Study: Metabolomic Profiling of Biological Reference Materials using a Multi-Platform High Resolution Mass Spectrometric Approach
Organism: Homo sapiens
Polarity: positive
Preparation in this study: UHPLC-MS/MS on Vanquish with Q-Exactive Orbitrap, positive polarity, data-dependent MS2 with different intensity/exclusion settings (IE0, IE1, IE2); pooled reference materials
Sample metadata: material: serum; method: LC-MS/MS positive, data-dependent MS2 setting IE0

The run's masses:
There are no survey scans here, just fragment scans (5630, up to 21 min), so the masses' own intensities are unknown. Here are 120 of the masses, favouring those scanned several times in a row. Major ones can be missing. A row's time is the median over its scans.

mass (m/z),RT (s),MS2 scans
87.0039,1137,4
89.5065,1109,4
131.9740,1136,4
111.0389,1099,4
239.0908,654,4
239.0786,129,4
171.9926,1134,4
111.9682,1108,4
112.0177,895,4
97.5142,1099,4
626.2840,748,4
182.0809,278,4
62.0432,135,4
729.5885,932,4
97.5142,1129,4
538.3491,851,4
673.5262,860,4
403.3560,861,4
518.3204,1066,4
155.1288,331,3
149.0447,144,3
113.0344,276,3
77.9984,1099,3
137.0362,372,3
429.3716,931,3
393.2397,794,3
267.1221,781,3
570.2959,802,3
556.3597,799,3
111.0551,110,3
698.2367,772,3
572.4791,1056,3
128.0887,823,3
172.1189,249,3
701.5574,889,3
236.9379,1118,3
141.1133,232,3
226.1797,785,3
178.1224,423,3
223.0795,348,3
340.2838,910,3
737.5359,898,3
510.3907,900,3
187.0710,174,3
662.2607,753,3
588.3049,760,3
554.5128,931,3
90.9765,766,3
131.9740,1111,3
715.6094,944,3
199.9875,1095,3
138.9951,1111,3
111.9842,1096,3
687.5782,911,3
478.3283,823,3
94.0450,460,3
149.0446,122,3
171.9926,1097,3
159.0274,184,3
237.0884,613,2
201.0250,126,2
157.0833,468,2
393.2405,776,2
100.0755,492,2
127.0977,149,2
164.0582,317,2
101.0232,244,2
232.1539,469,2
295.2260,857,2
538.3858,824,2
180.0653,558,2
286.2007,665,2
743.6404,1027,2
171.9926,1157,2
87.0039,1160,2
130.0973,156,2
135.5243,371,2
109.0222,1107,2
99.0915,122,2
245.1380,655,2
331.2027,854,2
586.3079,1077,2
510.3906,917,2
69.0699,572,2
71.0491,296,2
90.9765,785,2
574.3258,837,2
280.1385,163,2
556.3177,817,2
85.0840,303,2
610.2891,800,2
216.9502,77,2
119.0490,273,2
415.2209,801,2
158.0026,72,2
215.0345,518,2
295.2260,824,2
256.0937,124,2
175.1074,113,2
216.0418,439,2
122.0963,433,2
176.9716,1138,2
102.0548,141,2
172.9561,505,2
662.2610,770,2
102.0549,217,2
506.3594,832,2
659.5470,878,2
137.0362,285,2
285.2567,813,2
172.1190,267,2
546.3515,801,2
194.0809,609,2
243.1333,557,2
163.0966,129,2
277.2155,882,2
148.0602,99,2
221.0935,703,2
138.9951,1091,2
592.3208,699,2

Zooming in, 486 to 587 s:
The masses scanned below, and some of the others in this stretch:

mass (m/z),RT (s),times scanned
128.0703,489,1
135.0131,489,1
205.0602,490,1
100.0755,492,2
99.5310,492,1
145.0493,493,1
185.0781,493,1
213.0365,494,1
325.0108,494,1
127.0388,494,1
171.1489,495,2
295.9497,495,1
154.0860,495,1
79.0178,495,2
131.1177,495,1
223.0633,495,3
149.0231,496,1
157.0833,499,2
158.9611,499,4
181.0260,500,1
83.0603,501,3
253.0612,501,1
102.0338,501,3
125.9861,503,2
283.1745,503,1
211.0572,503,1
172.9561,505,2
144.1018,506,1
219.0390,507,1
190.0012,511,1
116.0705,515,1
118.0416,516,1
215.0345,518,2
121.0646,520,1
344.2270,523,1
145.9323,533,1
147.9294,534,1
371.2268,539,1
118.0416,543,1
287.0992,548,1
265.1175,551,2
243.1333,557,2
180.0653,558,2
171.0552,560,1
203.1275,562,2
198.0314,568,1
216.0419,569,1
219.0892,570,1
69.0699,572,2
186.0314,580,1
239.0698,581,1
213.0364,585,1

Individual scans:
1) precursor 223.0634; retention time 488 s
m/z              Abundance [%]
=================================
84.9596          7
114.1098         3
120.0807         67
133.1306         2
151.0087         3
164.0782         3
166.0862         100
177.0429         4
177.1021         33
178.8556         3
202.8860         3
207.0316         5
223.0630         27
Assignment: Small ions: 120.0807 C8H10N+. Formula: undetermined. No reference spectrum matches.

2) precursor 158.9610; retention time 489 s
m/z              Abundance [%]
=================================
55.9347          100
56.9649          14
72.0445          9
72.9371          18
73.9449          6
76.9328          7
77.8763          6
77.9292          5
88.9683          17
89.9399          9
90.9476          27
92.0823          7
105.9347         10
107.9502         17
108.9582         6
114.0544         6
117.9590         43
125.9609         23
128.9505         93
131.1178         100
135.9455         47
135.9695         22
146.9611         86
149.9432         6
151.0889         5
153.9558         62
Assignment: Reads as inorganic or metal-containing ion. Confidence 0.80.

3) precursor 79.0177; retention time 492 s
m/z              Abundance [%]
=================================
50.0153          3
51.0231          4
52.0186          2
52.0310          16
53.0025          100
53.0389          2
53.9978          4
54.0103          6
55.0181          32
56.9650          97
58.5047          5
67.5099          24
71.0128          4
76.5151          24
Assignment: The ion is C5H3O+. Possibly formed in the source.

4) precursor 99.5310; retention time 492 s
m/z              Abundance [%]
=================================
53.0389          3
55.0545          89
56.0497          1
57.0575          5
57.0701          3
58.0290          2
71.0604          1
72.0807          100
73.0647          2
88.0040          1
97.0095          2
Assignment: Formula: undetermined. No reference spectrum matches.

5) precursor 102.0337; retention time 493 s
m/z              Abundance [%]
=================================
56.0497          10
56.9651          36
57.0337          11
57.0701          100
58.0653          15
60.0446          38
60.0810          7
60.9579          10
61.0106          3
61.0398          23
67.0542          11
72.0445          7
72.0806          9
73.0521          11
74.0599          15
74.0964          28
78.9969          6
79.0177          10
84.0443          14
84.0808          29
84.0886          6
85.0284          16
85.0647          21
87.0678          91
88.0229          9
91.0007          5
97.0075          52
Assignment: Ion formula probably C7H4N+. Another ion of the same compound would help confirm this.

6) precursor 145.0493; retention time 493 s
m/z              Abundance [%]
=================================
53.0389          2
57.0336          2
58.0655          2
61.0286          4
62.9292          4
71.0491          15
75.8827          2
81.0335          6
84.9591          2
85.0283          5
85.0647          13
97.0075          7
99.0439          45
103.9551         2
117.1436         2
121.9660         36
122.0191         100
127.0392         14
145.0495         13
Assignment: The ion is C6H9O4+. Much of the strong signal is not assigned to this ion.

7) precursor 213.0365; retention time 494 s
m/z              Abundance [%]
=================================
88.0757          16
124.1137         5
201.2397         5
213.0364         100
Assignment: The ion is C7H10NaO6+. Another ion of the same compound would help confirm this.

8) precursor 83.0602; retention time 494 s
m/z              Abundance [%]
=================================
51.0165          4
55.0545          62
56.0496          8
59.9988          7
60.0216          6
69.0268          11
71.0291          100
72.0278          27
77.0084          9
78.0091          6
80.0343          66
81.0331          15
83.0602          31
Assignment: C4H7N2+; most likely C4H6N2 as [M+H]+. No structure assigned. Much of the strong signal is not assigned to this ion.

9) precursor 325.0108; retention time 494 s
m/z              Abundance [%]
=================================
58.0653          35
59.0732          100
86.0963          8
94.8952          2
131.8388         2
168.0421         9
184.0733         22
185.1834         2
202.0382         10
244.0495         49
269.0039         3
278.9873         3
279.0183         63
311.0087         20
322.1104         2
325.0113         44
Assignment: Small ions: 86.0963 C5H12N+, 58.0653 C3H8N+. Formula: undetermined. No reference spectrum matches.

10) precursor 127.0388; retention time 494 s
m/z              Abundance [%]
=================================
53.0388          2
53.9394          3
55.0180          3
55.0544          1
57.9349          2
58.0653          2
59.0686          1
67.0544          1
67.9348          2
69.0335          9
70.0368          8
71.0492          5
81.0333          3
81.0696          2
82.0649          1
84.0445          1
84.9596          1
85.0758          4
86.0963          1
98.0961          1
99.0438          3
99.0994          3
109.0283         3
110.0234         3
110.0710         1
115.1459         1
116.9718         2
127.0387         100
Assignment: The ion is C6H7O3+.

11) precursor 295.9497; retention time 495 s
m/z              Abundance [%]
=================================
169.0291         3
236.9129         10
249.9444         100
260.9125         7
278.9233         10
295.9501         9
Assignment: Losses from the precursor: NH3 to 278.9233, CH2O2 to 249.9444. Formula: undetermined. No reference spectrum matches.

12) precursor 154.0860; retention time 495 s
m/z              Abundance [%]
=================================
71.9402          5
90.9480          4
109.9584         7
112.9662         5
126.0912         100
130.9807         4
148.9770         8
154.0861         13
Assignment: Ion formula probably C8H12NO2+. Confidence 0.78.
Fragment ions: 126.0912 C7H12NO+ loss of CO; 154.0861 precursor

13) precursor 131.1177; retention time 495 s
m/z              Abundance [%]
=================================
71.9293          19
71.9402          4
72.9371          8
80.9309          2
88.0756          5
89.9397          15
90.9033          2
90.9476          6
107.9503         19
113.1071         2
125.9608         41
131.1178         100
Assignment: The ion is C6H15N2O+.

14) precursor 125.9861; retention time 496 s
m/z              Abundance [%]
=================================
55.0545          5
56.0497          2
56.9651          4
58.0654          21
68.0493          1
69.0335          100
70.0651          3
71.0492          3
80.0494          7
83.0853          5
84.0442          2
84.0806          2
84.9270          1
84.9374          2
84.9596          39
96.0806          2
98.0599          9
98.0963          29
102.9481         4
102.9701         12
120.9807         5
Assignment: Formula: undetermined. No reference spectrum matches.

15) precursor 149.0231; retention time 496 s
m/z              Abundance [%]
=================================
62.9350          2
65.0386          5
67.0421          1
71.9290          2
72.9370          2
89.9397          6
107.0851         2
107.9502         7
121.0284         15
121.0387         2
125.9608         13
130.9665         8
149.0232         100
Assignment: Reads as inorganic or metal-containing ion. Confidence 0.80.

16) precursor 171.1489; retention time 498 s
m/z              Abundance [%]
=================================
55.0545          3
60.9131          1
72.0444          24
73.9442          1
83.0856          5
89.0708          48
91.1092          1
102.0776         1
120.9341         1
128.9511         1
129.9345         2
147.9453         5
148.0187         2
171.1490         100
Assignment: C9H19N2O+; most likely C9H18N2O as [M+H]+. No structure assigned. Confidence 0.89.
Candidates for C9H18N2O [M+H]+, with the chance of each: 3-Cyclohexyl-1,1-dimethylurea, CN(C)C(=O)NC1CCCCC1 28%; something else 72%
Fragment ions: 55.0545 C4H7+; 72.0444 C3H6NO+ loss of C6H13N; 83.0856 C6H11+ loss of C3H8N2O; 89.0708 C3H9N2O+ loss of C6H10; 171.1490 precursor

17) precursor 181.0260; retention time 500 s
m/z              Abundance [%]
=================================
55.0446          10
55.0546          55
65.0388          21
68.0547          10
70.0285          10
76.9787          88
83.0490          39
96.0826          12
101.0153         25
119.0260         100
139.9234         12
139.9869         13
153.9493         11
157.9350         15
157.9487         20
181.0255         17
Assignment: Ion formula probably C7H10KO3+. Another ion of the same compound would help confirm this. Confidence 0.66.
Fragment ions: 55.0546 C4H7+; 65.0388 C5H5+; 76.9787 C3H2K+; 83.0490 C5H7O+ loss of C2H3KO2; 119.0260 C6H8K+ loss of CH2O3; 181.0255 precursor

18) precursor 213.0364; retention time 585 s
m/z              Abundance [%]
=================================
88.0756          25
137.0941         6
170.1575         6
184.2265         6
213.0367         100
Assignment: The ion is C7H10NaO6+. Another ion of the same compound would help confirm this.

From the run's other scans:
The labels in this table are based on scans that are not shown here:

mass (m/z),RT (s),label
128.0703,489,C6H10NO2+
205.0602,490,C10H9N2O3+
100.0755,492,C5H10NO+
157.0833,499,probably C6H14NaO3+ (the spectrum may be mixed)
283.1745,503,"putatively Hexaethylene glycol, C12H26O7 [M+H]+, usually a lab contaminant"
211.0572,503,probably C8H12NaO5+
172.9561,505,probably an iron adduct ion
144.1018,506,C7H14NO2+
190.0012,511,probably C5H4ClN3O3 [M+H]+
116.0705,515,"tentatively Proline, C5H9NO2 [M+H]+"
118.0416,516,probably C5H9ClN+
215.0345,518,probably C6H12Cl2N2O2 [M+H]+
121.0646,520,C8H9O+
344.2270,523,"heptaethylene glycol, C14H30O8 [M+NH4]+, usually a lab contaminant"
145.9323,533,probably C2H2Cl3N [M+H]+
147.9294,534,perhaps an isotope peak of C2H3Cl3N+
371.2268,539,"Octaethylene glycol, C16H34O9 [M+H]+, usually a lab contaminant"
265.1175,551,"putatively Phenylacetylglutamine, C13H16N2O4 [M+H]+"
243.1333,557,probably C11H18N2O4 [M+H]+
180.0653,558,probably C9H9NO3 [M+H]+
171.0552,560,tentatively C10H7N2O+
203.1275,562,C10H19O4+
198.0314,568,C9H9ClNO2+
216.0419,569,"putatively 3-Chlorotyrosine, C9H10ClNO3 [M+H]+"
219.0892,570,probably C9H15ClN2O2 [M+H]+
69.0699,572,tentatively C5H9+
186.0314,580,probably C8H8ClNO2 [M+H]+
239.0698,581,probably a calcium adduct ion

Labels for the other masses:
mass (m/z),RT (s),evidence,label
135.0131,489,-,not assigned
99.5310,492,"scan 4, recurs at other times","not assigned (perhaps background, or a peak's tail)"
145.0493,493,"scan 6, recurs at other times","probably C6H9O4+ (the spectrum may be mixed) (perhaps background, or a peak's tail)"
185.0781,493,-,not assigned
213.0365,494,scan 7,probably C7H10NaO6+
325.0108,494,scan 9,not assigned
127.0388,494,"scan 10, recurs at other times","probably C6H7O3+ (perhaps background, or a peak's tail)"
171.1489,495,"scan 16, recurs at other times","probably C9H18N2O [M+H]+ (perhaps background, or a peak's tail)"
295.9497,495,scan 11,not assigned
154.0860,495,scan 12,tentatively C8H12NO2+
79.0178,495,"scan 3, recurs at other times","probably C5H3O+ (perhaps background, or a peak's tail)"
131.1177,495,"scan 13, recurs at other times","probably C6H15N2O+ (perhaps background, or a peak's tail)"
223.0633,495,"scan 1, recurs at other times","not assigned (perhaps background, or a peak's tail)"
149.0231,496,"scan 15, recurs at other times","probably an inorganic or metal-containing ion (perhaps background, or a peak's tail)"
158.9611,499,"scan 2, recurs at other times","probably an inorganic or metal-containing ion (perhaps background, or a peak's tail)"
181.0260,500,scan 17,tentatively C7H10KO3+
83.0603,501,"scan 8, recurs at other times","probably C4H6N2 [M+H]+ (the spectrum may be mixed) (perhaps background, or a peak's tail)"
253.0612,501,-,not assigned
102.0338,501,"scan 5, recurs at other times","tentatively C7H4N+ (perhaps background, or a peak's tail)"
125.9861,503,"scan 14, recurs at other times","not assigned (perhaps background, or a peak's tail)"
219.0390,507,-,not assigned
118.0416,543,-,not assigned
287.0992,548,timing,probably [M+Na]+ of the molecule that gives 265.1175 (putatively Phenylacetylglutamine)
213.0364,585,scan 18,probably C7H10NaO6+

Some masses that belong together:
- At 551 s, 2 masses probably come from one molecule, putatively Phenylacetylglutamine (C13H16N2O4): 265.1175 [M+H]+ and 287.0992 [M+Na]+.